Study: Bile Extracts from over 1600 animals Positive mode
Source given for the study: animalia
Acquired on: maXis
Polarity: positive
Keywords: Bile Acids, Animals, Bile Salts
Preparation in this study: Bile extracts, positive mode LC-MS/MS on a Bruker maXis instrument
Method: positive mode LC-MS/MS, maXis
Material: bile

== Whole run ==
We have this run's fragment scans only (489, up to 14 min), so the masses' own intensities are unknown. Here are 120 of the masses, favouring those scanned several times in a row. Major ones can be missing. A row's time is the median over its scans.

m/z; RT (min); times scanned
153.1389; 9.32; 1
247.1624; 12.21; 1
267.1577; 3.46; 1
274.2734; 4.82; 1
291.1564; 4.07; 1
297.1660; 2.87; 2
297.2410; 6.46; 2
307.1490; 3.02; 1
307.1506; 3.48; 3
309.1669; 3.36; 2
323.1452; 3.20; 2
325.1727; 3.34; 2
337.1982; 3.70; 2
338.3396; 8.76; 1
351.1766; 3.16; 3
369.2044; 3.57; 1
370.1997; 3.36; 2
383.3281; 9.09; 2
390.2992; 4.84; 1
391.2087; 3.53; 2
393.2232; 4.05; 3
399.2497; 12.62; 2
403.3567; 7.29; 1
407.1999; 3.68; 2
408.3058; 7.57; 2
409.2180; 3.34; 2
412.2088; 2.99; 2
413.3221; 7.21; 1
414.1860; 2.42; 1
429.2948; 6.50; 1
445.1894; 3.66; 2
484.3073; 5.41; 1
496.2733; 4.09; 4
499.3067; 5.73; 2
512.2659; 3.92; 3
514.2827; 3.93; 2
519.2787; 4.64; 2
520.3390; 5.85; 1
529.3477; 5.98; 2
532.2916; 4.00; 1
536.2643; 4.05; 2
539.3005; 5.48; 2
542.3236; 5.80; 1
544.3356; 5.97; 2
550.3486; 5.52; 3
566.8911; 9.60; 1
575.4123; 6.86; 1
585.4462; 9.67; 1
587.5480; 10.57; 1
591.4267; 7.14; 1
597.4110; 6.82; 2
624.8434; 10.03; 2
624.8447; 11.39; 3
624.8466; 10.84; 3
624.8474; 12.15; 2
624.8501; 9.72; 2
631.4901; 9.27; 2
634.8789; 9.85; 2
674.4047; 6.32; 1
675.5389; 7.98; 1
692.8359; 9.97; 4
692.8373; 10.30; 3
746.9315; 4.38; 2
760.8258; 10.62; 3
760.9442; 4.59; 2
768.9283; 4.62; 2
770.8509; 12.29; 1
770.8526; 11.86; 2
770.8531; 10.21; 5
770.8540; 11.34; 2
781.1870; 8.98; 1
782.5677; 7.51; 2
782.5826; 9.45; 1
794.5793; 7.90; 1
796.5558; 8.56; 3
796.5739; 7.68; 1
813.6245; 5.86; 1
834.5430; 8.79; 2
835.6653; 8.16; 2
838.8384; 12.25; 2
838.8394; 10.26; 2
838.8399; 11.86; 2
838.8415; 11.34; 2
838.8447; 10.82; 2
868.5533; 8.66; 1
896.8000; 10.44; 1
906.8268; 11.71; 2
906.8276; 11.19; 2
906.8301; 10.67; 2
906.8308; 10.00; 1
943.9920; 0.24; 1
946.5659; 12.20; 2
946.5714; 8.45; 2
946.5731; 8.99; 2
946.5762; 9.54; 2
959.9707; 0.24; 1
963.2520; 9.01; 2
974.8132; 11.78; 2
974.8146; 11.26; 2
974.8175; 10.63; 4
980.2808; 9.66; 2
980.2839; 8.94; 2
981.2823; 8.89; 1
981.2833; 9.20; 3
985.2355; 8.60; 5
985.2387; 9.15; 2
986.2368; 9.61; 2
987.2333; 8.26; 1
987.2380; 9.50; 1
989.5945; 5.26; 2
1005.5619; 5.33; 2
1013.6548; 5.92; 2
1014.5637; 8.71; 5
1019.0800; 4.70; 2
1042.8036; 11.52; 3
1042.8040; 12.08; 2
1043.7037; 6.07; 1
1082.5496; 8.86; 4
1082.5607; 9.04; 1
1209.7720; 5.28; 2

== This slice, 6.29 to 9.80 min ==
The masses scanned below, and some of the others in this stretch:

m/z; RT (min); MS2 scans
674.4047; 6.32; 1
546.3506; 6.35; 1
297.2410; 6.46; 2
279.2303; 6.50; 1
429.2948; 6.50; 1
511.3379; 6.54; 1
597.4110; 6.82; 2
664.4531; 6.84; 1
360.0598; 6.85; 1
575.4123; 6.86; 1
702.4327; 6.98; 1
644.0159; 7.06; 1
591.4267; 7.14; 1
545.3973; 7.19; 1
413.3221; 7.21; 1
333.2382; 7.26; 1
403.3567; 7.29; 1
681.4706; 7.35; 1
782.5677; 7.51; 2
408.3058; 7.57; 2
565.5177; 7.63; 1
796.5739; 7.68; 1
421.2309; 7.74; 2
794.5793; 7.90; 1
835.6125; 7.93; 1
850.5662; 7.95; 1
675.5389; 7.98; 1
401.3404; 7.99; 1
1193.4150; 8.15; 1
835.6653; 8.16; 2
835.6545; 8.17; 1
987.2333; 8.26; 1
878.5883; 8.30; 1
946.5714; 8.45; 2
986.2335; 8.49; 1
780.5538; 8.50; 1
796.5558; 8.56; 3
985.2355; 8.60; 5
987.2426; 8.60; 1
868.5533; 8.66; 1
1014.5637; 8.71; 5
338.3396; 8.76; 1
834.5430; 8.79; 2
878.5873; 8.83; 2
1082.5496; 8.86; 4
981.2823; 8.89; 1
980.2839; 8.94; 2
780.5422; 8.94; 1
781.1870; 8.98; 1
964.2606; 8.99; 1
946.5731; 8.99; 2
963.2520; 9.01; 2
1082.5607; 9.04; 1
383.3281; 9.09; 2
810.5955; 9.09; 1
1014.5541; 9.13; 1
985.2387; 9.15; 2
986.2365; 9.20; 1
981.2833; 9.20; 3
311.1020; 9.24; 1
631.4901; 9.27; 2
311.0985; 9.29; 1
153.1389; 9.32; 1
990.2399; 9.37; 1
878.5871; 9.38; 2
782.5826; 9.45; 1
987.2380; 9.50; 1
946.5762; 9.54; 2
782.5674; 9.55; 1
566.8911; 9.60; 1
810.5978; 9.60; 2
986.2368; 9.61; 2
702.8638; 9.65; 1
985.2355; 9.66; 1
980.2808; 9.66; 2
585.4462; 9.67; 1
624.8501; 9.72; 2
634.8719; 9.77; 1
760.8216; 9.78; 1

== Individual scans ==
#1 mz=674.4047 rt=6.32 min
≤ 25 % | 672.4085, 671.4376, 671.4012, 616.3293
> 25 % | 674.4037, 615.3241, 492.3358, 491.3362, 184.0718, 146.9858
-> Tentatively the lipid PC 24:1;O2 (C32H62NO10P, [M+Na]+). Estimated probability 0.61.
Peak formulas, by exact mass: 615.3241 C29H53NaO10P+ (loss of C3H9N); 674.4037 C32H62NNaO10P+ precursor

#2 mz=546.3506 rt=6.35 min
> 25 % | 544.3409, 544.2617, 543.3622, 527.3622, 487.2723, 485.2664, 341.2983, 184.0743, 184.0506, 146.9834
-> Best ion formula, uncertain: C26H54NNaO7P+.

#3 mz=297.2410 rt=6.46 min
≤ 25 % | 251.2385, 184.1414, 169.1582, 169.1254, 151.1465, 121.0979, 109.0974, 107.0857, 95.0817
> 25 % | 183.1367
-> Best ion formula, uncertain: C18H33O3+. Estimated probability 0.58.
Peak formulas, by exact mass: 107.0857 C8H11+; 151.1465 C11H19+; 169.1582 C11H21O+; 183.1367 C11H19O2+; 251.2385 C17H31O+ (loss of CH2O2)

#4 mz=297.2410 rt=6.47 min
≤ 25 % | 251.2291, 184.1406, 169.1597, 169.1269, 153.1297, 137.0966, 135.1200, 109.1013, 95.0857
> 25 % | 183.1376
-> C18H33O3+; most likely C18H32O3 as [M+H]+. No structure assigned. Estimated probability 0.79.
Peak formulas, by exact mass: 95.0857 C7H11+; 109.1013 C8H13+; 137.0966 C9H13O+; 169.1597 C11H21O+; 183.1376 C11H19O2+

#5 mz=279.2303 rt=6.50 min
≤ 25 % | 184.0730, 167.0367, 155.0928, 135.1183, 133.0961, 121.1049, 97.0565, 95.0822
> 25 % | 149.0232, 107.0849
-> Appears at about the same time as scan 4, and the two masses fit one molecule, C18H32O3, as [M+H]+ there and [M+H-H2O]+ here. So this ion is probably C18H31O2+.

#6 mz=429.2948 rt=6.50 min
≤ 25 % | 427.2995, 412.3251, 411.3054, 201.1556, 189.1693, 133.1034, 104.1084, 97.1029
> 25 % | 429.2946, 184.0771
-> Fragments with one fitting formula: 104.1084 C5H14NO+.

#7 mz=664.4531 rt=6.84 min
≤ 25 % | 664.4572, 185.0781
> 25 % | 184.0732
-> C34H67NO9P+; most likely C34H66NO9P as [M+H]+. No structure assigned. Estimated probability 0.81. Likely class: Glycerophospholipids.

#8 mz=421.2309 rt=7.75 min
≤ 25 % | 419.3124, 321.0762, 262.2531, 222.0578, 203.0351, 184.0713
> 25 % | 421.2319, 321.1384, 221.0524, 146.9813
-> Tentatively Tri(butoxyethyl)phosphate, CCCCOCCOP(=O)(OCCOCCCC)OCCOCCCC (C18H39O7P, [M+Na]+).

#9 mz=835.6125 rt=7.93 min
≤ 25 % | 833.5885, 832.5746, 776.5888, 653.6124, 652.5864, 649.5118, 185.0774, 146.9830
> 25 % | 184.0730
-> Tentatively the lipid PC 36:2;O2 (C44H84NO10P, [M+NH4]+). Estimated probability 0.61.
Peak formulas, by exact mass: 146.9830 C4H4O4P+; 652.5864 C40H78NO5+

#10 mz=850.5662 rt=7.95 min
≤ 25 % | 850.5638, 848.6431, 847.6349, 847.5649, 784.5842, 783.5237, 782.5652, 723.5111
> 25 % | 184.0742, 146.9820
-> Tentatively the lipid PS 41:6 (C47H80NO10P, [M+H]+). This scan alone may not settle the call. Estimated probability 0.55.

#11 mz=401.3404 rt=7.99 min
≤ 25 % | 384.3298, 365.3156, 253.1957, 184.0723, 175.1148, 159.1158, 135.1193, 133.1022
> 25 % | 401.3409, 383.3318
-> Mass differences fit H2O to 383.3318.

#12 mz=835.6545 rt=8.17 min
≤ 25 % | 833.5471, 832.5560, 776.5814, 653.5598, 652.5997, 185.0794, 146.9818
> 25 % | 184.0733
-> Best ion formula, uncertain: C45H92N2O9P+. Estimated probability 0.59.
Peak formulas, by exact mass: 776.5814 C42H83NO9P+ (loss of C3H9N)

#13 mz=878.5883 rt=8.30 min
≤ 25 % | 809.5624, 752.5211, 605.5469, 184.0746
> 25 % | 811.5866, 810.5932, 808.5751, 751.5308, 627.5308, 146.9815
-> Best ion formula, uncertain: C47H86NNaO10P+. This ion alone may not settle the call. Estimated probability 0.68.
Peak formulas, by exact mass: 146.9815 C2H5NaO4P+

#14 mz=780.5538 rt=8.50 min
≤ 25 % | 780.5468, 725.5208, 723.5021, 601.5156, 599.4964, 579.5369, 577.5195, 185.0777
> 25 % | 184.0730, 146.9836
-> C44H79NO8P+; most likely C44H78NO8P as [M+H]+. No structure assigned. Estimated probability 0.80. Likely class: Glycerophospholipids. This scan alone may not settle the call.
Peak formulas, by exact mass: 146.9836 C4H4O4P+; 577.5195 C37H69O4+; 579.5369 C37H71O4+; 723.5021 C41H72O8P+ (loss of C3H7N); 780.5468 C44H79NO8P+ precursor

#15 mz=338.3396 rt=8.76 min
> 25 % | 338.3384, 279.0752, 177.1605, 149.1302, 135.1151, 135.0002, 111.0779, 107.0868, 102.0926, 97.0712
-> Best ion formula, uncertain: C22H44NO+. This scan alone may not settle the call. Much of the strong signal is not assigned to this ion.

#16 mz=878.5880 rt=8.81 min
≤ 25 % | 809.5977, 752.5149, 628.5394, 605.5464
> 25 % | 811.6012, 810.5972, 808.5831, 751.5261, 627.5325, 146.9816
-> Best ion formula, uncertain: C47H86NNaO10P+. This ion alone may not settle the call. Estimated probability 0.59.
Peak formulas, by exact mass: 146.9816 C2H5NaO4P+

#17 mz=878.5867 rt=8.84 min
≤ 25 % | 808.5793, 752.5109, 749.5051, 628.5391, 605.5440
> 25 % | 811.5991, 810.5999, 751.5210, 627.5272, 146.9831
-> Best ion formula, uncertain: C47H86NNaO10P+. This ion alone may not settle the call. Estimated probability 0.69.

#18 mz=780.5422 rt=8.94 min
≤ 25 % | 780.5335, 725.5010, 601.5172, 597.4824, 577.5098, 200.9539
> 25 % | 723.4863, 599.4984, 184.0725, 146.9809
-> Best ion formula, uncertain: C42H80NNaO8P+. Estimated probability 0.86. Likely class: Glycerophospholipids. This scan alone may not settle the call.
Peak formulas, by exact mass: 146.9809 C2H5NaO4P+; 200.9539 C4H3NaO6P+; 723.4863 C39H73NaO8P+ (loss of C3H7N)

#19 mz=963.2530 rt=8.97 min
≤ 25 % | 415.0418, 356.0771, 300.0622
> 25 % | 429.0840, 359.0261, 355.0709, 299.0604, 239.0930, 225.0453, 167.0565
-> Reads as siloxane background ion. Estimated probability 0.95.

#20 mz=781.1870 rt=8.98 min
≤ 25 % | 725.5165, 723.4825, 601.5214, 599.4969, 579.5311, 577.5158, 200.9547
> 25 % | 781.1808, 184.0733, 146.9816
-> Reads as siloxane background ion. This scan alone may not settle the call. Estimated probability 0.93.

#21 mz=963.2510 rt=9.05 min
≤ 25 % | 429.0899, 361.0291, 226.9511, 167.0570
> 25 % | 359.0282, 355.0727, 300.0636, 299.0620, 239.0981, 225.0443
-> Reads as siloxane background ion. Estimated probability 0.95.

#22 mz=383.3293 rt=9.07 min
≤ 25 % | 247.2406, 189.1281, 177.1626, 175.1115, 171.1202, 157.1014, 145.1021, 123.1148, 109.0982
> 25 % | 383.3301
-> Best ion formula, uncertain: C27H43O+.

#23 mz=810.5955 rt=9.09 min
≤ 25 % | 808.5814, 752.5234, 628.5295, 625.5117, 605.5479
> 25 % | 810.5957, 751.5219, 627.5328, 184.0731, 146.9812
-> Composition C46H85NO8P+; not identified further. Estimated probability 0.93. Likely class: Glycerophospholipids. This scan alone may not settle the call.
Peak formulas, by exact mass: 605.5479 C39H73O4+; 625.5117 C34H74O7P+; 627.5328 C41H71O4+; 628.5295 C40H70NO4+; 751.5219 C43H76O8P+ (loss of C3H9N); 810.5957 C46H85NO8P+ precursor

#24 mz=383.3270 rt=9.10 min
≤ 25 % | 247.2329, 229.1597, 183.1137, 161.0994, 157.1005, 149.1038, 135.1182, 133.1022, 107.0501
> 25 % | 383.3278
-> Best ion formula, uncertain: C27H43O+. This scan alone may not settle the call. Estimated probability 0.81.
Peak formulas, by exact mass: 107.0501 C7H7O+; 133.1022 C10H13+; 135.1182 C10H15+; 157.1005 C12H13+; 229.1597 C16H21O+; 383.3278 C27H43O+ precursor

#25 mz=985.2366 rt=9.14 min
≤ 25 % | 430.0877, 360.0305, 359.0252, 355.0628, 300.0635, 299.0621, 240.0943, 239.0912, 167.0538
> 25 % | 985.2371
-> Reads as siloxane background ion. Estimated probability 0.95.

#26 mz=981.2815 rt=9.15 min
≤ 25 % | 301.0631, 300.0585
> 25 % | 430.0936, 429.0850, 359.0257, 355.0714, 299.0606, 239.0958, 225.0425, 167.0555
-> Reads as siloxane background ion. Estimated probability 0.95.

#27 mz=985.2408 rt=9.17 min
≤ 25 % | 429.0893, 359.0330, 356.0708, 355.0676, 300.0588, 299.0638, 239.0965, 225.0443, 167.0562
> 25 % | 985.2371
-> Reads as siloxane background ion. Estimated probability 0.95.

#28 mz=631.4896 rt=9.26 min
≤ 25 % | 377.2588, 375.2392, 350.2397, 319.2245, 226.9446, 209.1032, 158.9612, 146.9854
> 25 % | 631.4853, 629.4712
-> Composition C37H68NaO6+; not identified further. This scan alone may not settle the call.

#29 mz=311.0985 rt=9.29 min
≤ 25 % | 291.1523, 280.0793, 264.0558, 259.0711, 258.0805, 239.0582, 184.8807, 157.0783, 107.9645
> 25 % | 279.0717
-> Tentatively COC(=O)c1cccnc1Nc1cccc(C(F)(F)F)c1C (C15H13F3N2O2, [M+H]+). Estimated probability 0.68.
Possible structures for C15H13F3N2O2 [M+H]+ (probability): 0.68 COC(=O)c1cccnc1Nc1cccc(C(F)(F)F)c1C; 0.32 none of these
Peak formulas, by exact mass: 259.0711 C11H10F3N2O2+ (loss of C4H4); 279.0717 C14H10F3N2O+ (loss of CH4O)

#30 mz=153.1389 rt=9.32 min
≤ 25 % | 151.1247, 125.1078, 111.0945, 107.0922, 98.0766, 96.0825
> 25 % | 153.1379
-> Best ion formula, uncertain: C9H17N2+.

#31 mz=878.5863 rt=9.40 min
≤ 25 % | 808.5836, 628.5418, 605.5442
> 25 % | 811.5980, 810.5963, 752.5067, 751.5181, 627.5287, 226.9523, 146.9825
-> Best ion formula, uncertain: C47H86NNaO10P+. This ion alone may not settle the call. Estimated probability 0.69.

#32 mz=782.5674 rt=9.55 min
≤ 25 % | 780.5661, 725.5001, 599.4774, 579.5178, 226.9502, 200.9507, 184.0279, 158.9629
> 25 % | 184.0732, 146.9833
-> Likely the lipid PC 36:4 (C44H80NO8P, [M+H]+). Estimated probability 0.89.
Peak formulas, by exact mass: 146.9833 C4H4O4P+; 579.5178 C40H67O2+

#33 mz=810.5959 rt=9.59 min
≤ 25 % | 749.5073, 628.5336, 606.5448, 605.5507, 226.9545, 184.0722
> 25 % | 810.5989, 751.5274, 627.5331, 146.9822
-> Composition C46H85NO8P+; not identified further. Estimated probability 0.92. Likely class: Glycerophospholipids. This scan alone may not settle the call.
Peak formulas, by exact mass: 605.5507 C39H73O4+; 606.5448 C38H72NO4+; 627.5331 C41H71O4+; 751.5274 C43H76O8P+ (loss of C3H9N); 810.5989 C46H85NO8P+ precursor

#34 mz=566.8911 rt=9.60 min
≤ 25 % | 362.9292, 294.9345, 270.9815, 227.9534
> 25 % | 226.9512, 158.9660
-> Reads as salt cluster ion. Estimated probability 0.80.

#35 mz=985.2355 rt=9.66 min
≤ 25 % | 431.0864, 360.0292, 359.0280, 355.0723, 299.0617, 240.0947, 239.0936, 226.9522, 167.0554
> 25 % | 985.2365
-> Reads as siloxane background ion. Estimated probability 0.95.

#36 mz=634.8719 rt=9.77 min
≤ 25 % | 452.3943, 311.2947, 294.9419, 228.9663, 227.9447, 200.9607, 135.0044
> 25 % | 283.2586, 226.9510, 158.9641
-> Reads as salt cluster ion. Estimated probability 0.80.

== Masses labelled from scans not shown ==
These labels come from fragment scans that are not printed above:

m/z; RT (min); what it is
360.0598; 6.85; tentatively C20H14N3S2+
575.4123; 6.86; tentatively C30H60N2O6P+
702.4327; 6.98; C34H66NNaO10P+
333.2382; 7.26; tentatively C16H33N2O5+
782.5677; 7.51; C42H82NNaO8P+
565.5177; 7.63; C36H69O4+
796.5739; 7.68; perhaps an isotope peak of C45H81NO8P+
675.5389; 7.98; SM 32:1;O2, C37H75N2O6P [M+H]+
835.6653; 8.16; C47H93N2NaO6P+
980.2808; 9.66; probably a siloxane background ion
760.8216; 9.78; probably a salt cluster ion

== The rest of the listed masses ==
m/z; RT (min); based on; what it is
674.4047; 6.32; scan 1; tentatively PC 24:1;O2, C32H62NO10P [M+Na]+
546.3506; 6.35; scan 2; tentatively C26H54NNaO7P+
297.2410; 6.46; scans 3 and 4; probably C18H32O3 [M+H]+
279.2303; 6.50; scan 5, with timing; probably [M+H-H2O]+ of the molecule that gives 297.2410 (C18H32O3)
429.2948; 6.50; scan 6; unlabelled
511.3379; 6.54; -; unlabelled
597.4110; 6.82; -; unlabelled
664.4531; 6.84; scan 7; probably C34H66NO9P [M+H]+
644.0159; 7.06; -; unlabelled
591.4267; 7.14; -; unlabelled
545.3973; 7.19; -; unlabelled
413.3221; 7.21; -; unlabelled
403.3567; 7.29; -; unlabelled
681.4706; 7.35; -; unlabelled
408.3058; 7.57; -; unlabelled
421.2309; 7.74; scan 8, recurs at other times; tentatively Tri(butoxyethyl)phosphate, C18H39O7P [M+Na]+, usually a lab contaminant (perhaps background, or a peak's tail)
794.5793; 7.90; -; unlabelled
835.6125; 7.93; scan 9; tentatively PC 36:2;O2, C44H84NO10P [M+NH4]+
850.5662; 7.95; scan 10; tentatively PS 41:6, C47H80NO10P [M+H]+
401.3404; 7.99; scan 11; unlabelled
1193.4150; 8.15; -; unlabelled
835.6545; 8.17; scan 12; tentatively C45H92N2O9P+
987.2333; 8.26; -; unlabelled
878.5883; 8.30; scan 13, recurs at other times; tentatively C47H86NNaO10P+ (perhaps background, or a peak's tail)
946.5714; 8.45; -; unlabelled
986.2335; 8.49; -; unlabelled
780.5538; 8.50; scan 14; probably C44H78NO8P [M+H]+
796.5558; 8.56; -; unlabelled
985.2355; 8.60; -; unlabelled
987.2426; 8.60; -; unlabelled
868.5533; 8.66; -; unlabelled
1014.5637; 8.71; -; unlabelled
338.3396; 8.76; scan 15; tentatively C22H44NO+ (the spectrum may be mixed)
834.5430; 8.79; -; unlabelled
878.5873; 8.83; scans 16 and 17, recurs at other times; tentatively C47H86NNaO10P+ (perhaps background, or a peak's tail)
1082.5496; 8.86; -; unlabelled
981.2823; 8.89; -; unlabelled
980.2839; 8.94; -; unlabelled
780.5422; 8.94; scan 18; tentatively C42H80NNaO8P+
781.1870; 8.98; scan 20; probably a siloxane background ion
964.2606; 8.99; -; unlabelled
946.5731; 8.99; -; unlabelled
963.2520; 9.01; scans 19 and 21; probably a siloxane background ion
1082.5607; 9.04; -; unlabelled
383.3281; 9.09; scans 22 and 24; tentatively C27H43O+
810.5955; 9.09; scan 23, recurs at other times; probably C46H85NO8P+ (perhaps background, or a peak's tail)
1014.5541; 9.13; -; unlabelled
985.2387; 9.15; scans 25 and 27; probably a siloxane background ion
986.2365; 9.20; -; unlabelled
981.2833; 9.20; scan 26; probably a siloxane background ion
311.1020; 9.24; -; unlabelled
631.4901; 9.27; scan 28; probably C37H68NaO6+
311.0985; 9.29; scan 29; tentatively COC(=O)c1cccnc1Nc1cccc(C(F)(F)F)c1C, C15H13F3N2O2 [M+H]+
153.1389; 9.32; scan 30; tentatively C9H17N2+
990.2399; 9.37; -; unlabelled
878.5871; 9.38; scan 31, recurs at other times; tentatively C47H86NNaO10P+ (perhaps background, or a peak's tail)
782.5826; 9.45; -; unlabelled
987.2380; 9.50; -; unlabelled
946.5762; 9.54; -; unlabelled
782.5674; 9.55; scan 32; likely PC 36:4, C44H80NO8P [M+H]+
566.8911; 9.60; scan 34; probably a salt cluster ion
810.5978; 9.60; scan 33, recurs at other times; probably C46H85NO8P+ (perhaps background, or a peak's tail)
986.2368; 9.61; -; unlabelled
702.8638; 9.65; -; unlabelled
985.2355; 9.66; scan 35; probably a siloxane background ion
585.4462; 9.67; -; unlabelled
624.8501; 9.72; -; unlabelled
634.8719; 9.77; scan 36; probably a salt cluster ion

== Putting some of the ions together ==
- At 6.46 min, 2 masses probably come from one molecule, C18H32O3: 297.2410 [M+H]+ and 279.2303 [M+H-H2O]+.